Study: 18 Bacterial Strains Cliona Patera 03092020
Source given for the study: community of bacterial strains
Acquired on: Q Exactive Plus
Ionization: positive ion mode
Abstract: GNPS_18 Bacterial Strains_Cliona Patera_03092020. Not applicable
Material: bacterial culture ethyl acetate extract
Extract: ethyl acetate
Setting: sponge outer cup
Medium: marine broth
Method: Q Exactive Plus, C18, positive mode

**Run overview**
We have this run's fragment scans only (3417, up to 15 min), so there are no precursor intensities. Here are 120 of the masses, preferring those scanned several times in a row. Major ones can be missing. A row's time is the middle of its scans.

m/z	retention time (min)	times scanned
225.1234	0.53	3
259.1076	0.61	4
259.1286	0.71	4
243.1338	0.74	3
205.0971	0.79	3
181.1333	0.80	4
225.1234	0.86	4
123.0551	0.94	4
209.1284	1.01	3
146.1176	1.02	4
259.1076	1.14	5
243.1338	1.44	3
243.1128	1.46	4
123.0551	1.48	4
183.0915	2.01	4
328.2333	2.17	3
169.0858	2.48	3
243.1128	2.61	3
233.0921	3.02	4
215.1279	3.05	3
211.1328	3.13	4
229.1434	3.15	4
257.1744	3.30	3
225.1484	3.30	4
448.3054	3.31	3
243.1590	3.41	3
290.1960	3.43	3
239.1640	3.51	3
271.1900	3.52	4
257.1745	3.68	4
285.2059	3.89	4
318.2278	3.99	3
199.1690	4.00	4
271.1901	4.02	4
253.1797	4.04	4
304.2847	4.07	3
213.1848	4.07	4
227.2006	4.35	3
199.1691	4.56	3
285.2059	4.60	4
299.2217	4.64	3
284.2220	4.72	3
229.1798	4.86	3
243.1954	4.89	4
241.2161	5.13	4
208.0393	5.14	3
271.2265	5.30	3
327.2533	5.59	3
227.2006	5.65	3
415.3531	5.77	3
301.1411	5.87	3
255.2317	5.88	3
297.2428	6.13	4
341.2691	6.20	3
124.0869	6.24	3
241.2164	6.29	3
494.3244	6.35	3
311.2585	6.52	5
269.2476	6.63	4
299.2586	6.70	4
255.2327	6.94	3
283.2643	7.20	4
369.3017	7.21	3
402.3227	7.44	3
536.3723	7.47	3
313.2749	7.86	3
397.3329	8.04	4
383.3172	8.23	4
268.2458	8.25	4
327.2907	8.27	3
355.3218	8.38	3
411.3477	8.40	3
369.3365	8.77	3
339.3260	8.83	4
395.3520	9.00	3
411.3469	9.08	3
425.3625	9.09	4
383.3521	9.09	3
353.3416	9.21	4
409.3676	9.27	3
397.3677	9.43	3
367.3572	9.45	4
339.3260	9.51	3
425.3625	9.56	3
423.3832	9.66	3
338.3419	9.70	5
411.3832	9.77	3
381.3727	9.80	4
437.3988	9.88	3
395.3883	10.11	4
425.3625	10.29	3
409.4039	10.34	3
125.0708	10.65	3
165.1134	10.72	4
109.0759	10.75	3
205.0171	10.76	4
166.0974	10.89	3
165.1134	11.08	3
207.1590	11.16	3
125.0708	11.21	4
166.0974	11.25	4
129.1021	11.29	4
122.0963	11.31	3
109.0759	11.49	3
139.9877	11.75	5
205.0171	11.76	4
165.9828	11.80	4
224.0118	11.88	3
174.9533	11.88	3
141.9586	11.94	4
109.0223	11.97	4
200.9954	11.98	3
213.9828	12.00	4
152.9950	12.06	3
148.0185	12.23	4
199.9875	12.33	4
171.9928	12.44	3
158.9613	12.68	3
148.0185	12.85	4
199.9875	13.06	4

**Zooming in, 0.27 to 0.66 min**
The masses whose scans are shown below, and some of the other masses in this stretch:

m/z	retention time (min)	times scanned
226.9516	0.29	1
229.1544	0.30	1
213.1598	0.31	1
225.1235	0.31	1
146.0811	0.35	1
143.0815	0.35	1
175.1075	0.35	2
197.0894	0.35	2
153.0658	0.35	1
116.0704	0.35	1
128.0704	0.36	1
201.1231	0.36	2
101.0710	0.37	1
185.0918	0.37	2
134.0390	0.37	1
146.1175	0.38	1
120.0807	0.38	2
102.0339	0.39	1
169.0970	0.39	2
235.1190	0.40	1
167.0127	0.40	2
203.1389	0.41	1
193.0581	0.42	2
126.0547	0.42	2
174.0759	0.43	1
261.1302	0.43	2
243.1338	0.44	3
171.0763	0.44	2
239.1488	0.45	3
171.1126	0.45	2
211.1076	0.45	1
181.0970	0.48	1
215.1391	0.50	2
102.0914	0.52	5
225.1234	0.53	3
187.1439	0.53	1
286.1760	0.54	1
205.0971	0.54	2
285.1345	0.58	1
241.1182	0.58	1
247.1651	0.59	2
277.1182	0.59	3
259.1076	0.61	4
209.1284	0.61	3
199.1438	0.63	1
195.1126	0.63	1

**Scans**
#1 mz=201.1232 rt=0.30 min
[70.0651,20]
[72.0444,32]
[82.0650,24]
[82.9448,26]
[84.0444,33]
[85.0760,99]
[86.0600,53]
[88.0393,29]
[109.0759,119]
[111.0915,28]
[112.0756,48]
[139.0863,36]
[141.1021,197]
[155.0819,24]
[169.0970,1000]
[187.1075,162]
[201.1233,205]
Best ion formula, uncertain: C9H17N2O3+.
Annotated peaks: 201.1233 = C9H17N2O3+ (precursor); 187.1075 = C8H15N2O3+; 169.0970 = C8H13N2O2+; 141.1021 = C7H13N2O+; 112.0756 = C6H10NO+; 109.0759 = C6H9N2+; 86.0600 = C4H8NO+; 85.0760 = C4H9N2+

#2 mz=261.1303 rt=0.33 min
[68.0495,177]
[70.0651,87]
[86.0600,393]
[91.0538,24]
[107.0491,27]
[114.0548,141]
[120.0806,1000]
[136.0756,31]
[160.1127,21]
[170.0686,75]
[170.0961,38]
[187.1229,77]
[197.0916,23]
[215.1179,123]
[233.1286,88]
Low-mass fragments fit 120.0806 C8H10N+, 114.0548 C5H8NO2+, 86.0600 C4H8NO+, 70.0651 C4H8N+, 68.0495 C4H6N+. Possible markers: 120.0806 (phenylalanine immonium).

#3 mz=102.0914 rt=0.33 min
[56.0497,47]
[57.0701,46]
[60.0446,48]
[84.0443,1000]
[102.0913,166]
Composition C5H12NO+; not identified further.

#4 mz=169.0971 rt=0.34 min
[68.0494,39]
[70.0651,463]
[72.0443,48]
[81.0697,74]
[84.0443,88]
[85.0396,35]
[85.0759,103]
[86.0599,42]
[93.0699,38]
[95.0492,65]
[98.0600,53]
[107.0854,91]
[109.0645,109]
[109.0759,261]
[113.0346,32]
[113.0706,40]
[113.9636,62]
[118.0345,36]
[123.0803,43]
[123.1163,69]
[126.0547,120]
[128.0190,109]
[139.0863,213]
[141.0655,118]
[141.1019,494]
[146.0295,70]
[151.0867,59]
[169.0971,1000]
Likely formula C8H12N2O2 ([M+H]+, ion C8H13N2O2+).
Annotated peaks: 169.0971 = C8H13N2O2+ (precursor); 151.0867 = C8H11N2O+; 141.1019 = C7H13N2O+; 141.0655 = C6H9N2O2+; 139.0863 = C7H11N2O+; 126.0547 = C6H8NO2+; 113.0706 = C5H9N2O+; 113.0346 = C4H5N2O2+; 109.0759 = C6H9N2+; 109.0645 = C7H9O+; 98.0600 = C5H8NO+; 95.0492 = C6H7O+; 93.0699 = C7H9+; 86.0599 = C4H8NO+; 85.0759 = C4H9N2+; 85.0396 = C3H5N2O+; 84.0443 = C4H6NO+; 81.0697 = C6H9+; 72.0443 = C3H6NO+; 70.0651 = C4H8N+; 68.0494 = C4H6N+
Candidates for C8H12N2O2 [M+H]+, with the chance of each: Cyclo(-Ala-Pro), CC1N=C(O)C2CCCN2C1=O (0.44); CN1CC(=O)N2CCCC2C1=O (0.13); not listed (0.43)

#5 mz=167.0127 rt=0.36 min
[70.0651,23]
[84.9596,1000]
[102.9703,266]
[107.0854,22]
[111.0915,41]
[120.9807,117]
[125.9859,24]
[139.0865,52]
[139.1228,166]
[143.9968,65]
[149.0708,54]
Likely inorganic or metal-containing ion.

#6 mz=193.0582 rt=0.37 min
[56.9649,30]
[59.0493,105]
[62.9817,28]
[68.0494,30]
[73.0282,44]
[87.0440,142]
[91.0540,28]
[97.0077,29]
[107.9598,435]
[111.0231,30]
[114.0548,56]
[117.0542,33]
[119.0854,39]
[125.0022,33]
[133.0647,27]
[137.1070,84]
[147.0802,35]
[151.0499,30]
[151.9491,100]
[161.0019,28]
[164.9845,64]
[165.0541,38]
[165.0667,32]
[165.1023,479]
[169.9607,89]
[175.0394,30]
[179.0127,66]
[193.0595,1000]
Composition C7H10N2NaO3+; not identified further. This ion alone may not settle the call.

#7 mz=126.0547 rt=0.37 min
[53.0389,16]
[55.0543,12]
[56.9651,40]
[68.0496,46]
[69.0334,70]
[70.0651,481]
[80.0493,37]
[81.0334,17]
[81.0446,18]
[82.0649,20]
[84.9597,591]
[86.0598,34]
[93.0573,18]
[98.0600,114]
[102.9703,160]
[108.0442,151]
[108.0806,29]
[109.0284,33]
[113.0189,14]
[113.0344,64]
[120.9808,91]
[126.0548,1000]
Likely formula C6H7NO2 ([M+H]+, ion C6H8NO2+).

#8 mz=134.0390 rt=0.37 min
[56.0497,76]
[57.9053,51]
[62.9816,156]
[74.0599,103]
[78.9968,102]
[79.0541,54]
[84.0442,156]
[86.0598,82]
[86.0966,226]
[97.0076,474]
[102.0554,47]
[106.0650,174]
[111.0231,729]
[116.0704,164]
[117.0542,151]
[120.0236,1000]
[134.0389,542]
Low-mass fragments fit 74.0599 C3H8NO+, 56.0497 C3H6N+.

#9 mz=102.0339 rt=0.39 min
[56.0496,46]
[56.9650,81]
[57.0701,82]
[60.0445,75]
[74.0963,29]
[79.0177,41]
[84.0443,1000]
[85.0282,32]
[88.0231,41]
Unassigned.

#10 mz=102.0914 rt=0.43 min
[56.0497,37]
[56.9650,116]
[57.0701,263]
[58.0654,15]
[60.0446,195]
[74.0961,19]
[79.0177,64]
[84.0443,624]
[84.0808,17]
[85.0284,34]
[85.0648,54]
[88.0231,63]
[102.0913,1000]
Composition C5H12NO+; not identified further.

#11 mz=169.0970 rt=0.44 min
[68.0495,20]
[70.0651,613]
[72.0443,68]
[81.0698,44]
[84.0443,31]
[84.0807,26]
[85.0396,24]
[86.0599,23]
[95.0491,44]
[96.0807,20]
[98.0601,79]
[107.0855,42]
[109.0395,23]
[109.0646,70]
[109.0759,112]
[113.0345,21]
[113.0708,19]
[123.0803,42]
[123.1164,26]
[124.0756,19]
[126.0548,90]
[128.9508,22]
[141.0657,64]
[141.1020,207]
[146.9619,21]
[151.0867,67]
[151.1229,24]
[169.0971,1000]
Likely formula C8H12N2O2 ([M+H]+, ion C8H13N2O2+).
Annotated peaks: 169.0971 = C8H13N2O2+ (precursor); 151.0867 = C8H11N2O+; 141.1020 = C7H13N2O+; 141.0657 = C6H9N2O2+; 126.0548 = C6H8NO2+; 109.0759 = C6H9N2+; 109.0646 = C7H9O+; 98.0601 = C5H8NO+; 95.0491 = C6H7O+; 84.0807 = C5H10N+; 84.0443 = C4H6NO+; 81.0698 = C6H9+; 72.0443 = C3H6NO+; 70.0651 = C4H8N+
Candidates for C8H12N2O2 [M+H]+, with the chance of each: Cyclo(-Ala-Pro), CC1N=C(O)C2CCCN2C1=O (0.44); CN1CC(=O)N2CCCC2C1=O (0.13); not listed (0.43)

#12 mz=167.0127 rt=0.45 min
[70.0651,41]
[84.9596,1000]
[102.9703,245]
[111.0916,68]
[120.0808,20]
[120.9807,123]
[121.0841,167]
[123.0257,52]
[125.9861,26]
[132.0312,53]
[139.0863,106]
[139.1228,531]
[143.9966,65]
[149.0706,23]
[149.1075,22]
Likely inorganic or metal-containing ion.

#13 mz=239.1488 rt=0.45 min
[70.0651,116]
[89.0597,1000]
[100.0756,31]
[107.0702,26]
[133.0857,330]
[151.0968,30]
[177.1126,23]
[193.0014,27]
Low-mass fragments fit 89.0597 C4H9O2+, 70.0651 C4H8N+. Possible markers: 89.0597 (polyethylene glycol unit).

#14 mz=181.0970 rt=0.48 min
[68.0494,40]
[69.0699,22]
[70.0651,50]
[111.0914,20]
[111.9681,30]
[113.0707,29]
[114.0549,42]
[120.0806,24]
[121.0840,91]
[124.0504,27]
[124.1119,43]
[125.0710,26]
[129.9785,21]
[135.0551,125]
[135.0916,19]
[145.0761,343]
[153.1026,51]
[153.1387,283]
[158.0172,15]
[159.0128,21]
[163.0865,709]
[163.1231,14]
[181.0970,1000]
Composition C9H13N2O2+; not identified further.
Annotated peaks: 181.0970 = C9H13N2O2+ (precursor); 163.0865 = C9H11N2O+; 153.1026 = C8H13N2O+; 145.0761 = C9H9N2+; 135.0551 = C7H7N2O+; 114.0549 = C5H8NO2+; 113.0707 = C5H9N2O+; 70.0651 = C4H8N+; 68.0494 = C4H6N+

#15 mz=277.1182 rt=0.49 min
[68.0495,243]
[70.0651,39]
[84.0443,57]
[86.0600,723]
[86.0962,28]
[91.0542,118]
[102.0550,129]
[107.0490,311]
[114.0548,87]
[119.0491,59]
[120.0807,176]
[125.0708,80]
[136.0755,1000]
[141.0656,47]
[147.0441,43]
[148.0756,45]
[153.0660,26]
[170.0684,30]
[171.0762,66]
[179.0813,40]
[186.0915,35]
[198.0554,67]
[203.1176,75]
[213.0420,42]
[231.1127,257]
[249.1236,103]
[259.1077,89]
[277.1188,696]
Composition C14H17N2O4+; not identified further.
Annotated peaks: 277.1188 = C14H17N2O4+ (precursor); 259.1077 = C14H15N2O3+; 249.1236 = C13H17N2O3+; 231.1127 = C13H15N2O2+; 203.1176 = C12H15N2O+; 198.0554 = C12H8NO2+; 179.0813 = C9H11N2O2+; 171.0762 = C7H11N2O3+; 148.0756 = C9H10NO+; 147.0441 = C9H7O2+; 141.0656 = C6H9N2O2+; 136.0755 = C8H10NO+; 125.0708 = C6H9N2O+; 120.0807 = C8H10N+; 119.0491 = C8H7O+; 114.0548 = C5H8NO2+; 107.0490 = C7H7O+; 102.0550 = C4H8NO2+; 91.0542 = C7H7+; 86.0600 = C4H8NO+; 84.0443 = C4H6NO+; 68.0495 = C4H6N+

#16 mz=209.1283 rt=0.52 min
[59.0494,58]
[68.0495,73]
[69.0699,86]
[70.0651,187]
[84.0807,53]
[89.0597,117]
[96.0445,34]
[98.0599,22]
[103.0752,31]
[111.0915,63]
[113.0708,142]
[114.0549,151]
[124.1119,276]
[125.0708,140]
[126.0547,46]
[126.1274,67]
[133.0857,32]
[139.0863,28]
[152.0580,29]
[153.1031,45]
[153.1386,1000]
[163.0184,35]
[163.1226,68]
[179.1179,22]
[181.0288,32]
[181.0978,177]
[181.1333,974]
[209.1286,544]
Composition C11H17N2O2+; not identified further.
Annotated peaks: 209.1286 = C11H17N2O2+ (precursor); 181.1333 = C10H17N2O+; 181.0978 = C9H13N2O2+; 163.1226 = C10H15N2+; 153.1386 = C9H17N2+; 153.1031 = C8H13N2O+; 126.1274 = C8H16N+; 126.0547 = C6H8NO2+; 125.0708 = C6H9N2O+; 124.1119 = C8H14N+; 114.0549 = C5H8NO2+; 113.0708 = C5H9N2O+; 111.0915 = C6H11N2+; 84.0807 = C5H10N+; 70.0651 = C4H8N+; 69.0699 = C5H9+; 68.0495 = C4H6N+; 59.0494 = C3H7O+

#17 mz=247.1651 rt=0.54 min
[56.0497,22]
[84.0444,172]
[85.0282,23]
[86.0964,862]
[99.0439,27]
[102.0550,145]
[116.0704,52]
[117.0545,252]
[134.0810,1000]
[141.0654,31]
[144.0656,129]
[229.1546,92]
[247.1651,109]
Likely formula C11H22N2O4 ([M+H]+, ion C11H23N2O4+).
Annotated peaks: 247.1651 = C11H23N2O4+ (precursor); 229.1546 = C11H21N2O3+; 144.0656 = C6H10NO3+; 134.0810 = C5H12NO3+; 117.0545 = C5H9O3+; 116.0704 = C5H10NO2+; 102.0550 = C4H8NO2+; 86.0964 = C5H12N+; 84.0444 = C4H6NO+
Candidates for C11H22N2O4 [M+H]+, with the chance of each: 4-[(2-amino-4-methylpentanoyl)amino]-3-methoxybutanoic acid, COC(CNC(=O)C(N)CC(C)C)CC(=O)O (0.11); COC(=O)CC(O)CNC(=O)C(N)CC(C)C (in silico) (0.04); not listed (0.85)

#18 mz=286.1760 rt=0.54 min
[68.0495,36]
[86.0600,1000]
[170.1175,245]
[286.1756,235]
Best ion formula, uncertain: C13H24N3O4+.
Annotated peaks: 286.1756 = C13H24N3O4+ (precursor); 170.1175 = C9H16NO2+; 86.0600 = C4H8NO+

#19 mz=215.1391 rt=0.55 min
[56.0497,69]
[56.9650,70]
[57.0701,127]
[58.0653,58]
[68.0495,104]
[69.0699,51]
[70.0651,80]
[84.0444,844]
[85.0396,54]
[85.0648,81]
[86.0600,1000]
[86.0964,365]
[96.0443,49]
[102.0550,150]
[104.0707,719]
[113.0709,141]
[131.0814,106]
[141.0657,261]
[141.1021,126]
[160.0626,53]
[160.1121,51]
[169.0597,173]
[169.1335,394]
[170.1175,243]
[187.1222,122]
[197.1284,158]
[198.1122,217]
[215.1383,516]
Likely formula C10H18N2O3 ([M+H]+, ion C10H19N2O3+).
Annotated peaks: 215.1383 = C10H19N2O3+ (precursor); 198.1122 = C10H16NO3+; 197.1284 = C10H17N2O2+; 170.1175 = C9H16NO2+; 169.1335 = C9H17N2O+; 141.1021 = C7H13N2O+; 141.0657 = C6H9N2O2+; 131.0814 = C5H11N2O2+; 113.0709 = C5H9N2O+; 104.0707 = C4H10NO2+; 102.0550 = C4H8NO2+; 96.0443 = C5H6NO+; 86.0964 = C5H12N+; 86.0600 = C4H8NO+; 85.0648 = C5H9O+; 85.0396 = C3H5N2O+; 84.0444 = C4H6NO+; 70.0651 = C4H8N+; 69.0699 = C5H9+; 68.0495 = C4H6N+; 58.0653 = C3H8N+; 57.0701 = C4H9+; 56.0497 = C3H6N+
Candidates for C10H18N2O3 [M+H]+, with the chance of each: CC(C)CC1NC(=O)C(C(C)O)NC1=O (0.10); not listed (0.90)

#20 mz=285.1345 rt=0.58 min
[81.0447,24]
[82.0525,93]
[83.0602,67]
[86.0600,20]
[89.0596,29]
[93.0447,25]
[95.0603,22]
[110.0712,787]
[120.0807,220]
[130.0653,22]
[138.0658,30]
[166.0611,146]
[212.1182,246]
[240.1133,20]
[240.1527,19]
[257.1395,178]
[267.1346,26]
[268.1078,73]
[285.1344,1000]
[M+H]+ of C15H16N4O2; probably CYCLO(-HIS-PHE), O=C1NC(Cc2cnc[nH]2)C(=O)NC1Cc1ccccc1 or a near isomer.
Annotated peaks: 285.1344 = C15H17N4O2+ (precursor); 268.1078 = C15H14N3O2+; 257.1395 = C14H17N4O+; 212.1182 = C13H14N3+; 166.0611 = C7H8N3O2+; 120.0807 = C8H10N+; 110.0712 = C5H8N3+; 83.0602 = C4H7N2+

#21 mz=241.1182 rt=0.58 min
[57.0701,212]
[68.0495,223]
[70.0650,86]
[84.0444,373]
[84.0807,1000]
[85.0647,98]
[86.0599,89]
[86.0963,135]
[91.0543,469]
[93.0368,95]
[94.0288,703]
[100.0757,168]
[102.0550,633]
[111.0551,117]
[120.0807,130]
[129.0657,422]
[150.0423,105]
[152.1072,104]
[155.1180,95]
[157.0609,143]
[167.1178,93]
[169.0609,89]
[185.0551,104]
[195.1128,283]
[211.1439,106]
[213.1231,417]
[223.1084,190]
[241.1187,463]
Composition C11H17N2O4+; not identified further.
Annotated peaks: 241.1187 = C11H17N2O4+ (precursor); 223.1084 = C11H15N2O3+; 213.1231 = C10H17N2O3+; 195.1128 = C10H15N2O2+; 185.0551 = C7H9N2O4+; 169.0609 = C7H9N2O3+; 167.1178 = C9H15N2O+; 157.0609 = C6H9N2O3+; 155.1180 = C8H15N2O+; 152.1072 = C9H14NO+; 150.0423 = C7H6N2O2+•; 129.0657 = C5H9N2O2+; 120.0807 = C8H10N+; 111.0551 = C5H7N2O+; 102.0550 = C4H8NO2+; 100.0757 = C5H10NO+; 94.0288 = C5H4NO+; 91.0543 = C7H7+; 86.0963 = C5H12N+; 86.0599 = C4H8NO+; 85.0647 = C5H9O+; 84.0807 = C5H10N+; 84.0444 = C4H6NO+; 70.0650 = C4H8N+; 68.0495 = C4H6N+; 57.0701 = C4H9+

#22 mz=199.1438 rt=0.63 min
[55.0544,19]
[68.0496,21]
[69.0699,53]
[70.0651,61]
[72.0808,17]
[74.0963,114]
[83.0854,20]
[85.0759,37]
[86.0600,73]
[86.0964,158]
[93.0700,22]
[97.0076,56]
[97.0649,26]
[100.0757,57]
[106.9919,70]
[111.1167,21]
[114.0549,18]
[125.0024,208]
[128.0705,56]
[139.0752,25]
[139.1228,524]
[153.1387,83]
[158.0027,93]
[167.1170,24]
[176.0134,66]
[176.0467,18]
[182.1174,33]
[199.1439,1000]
Best ion formula, uncertain: C10H19N2O2+.
Annotated peaks: 199.1439 = C10H19N2O2+ (precursor); 182.1174 = C10H16NO2+; 167.1170 = C9H15N2O+; 153.1387 = C9H17N2+; 139.1228 = C8H15N2+; 139.0752 = C8H11O2+; 128.0705 = C6H10NO2+; 111.1167 = C8H15+; 100.0757 = C5H10NO+; 97.0649 = C6H9O+; 93.0700 = C7H9+; 86.0964 = C5H12N+; 86.0600 = C4H8NO+; 85.0759 = C4H9N2+; 74.0963 = C4H12N+; 70.0651 = C4H8N+; 69.0699 = C5H9+

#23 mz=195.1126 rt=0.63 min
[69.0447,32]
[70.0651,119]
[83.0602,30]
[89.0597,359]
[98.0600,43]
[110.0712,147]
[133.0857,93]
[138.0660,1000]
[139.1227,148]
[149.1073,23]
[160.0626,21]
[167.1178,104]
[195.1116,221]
Best ion formula, uncertain: C10H15N2O2+.

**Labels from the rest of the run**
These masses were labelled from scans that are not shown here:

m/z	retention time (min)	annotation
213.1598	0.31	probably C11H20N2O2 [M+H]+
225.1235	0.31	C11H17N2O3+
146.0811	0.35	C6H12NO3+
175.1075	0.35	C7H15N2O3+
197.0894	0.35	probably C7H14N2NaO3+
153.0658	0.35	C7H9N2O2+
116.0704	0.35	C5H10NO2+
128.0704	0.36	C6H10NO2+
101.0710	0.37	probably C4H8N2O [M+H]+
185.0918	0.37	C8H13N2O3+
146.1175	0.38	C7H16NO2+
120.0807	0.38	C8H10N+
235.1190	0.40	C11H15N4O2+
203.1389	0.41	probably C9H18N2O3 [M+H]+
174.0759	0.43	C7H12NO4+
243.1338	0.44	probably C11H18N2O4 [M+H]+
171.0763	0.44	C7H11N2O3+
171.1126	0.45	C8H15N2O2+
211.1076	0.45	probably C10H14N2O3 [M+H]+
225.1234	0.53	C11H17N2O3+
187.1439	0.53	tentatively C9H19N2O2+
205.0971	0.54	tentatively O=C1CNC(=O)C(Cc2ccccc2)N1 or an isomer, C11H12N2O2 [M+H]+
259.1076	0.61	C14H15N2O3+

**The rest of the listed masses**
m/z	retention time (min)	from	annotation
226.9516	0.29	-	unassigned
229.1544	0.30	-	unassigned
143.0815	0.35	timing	probably [M+NH4]+ of the molecule that gives 126.0547 (C6H7NO2)
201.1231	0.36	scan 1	tentatively C9H17N2O3+
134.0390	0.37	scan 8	unassigned
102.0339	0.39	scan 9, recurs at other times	unassigned (perhaps background, or a peak's tail)
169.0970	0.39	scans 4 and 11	probably C8H12N2O2 [M+H]+
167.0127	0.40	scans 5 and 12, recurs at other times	probably an inorganic or metal-containing ion (perhaps background, or a peak's tail)
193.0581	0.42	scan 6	probably C7H10N2NaO3+
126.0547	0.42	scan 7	probably C6H7NO2 [M+H]+
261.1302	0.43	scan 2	unassigned
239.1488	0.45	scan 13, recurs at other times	unassigned (perhaps background, or a peak's tail)
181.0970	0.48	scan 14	C9H13N2O2+
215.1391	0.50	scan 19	probably C10H18N2O3 [M+H]+
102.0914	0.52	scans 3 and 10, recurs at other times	probably C5H12NO+ (perhaps background, or a peak's tail)
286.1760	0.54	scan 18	tentatively C13H24N3O4+
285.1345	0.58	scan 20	likely CYCLO(-HIS-PHE) or an isomer, C15H16N4O2 [M+H]+
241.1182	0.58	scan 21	C11H17N2O4+
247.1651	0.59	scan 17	probably C11H22N2O4 [M+H]+
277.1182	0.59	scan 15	C14H17N2O4+
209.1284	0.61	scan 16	C11H17N2O2+
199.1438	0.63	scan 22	tentatively C10H19N2O2+
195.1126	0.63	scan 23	tentatively C10H15N2O2+

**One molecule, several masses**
- At 0.42 min, 2 masses probably come from one molecule, C6H7NO2: 126.0547 [M+H]+ and 143.0815 [M+NH4]+.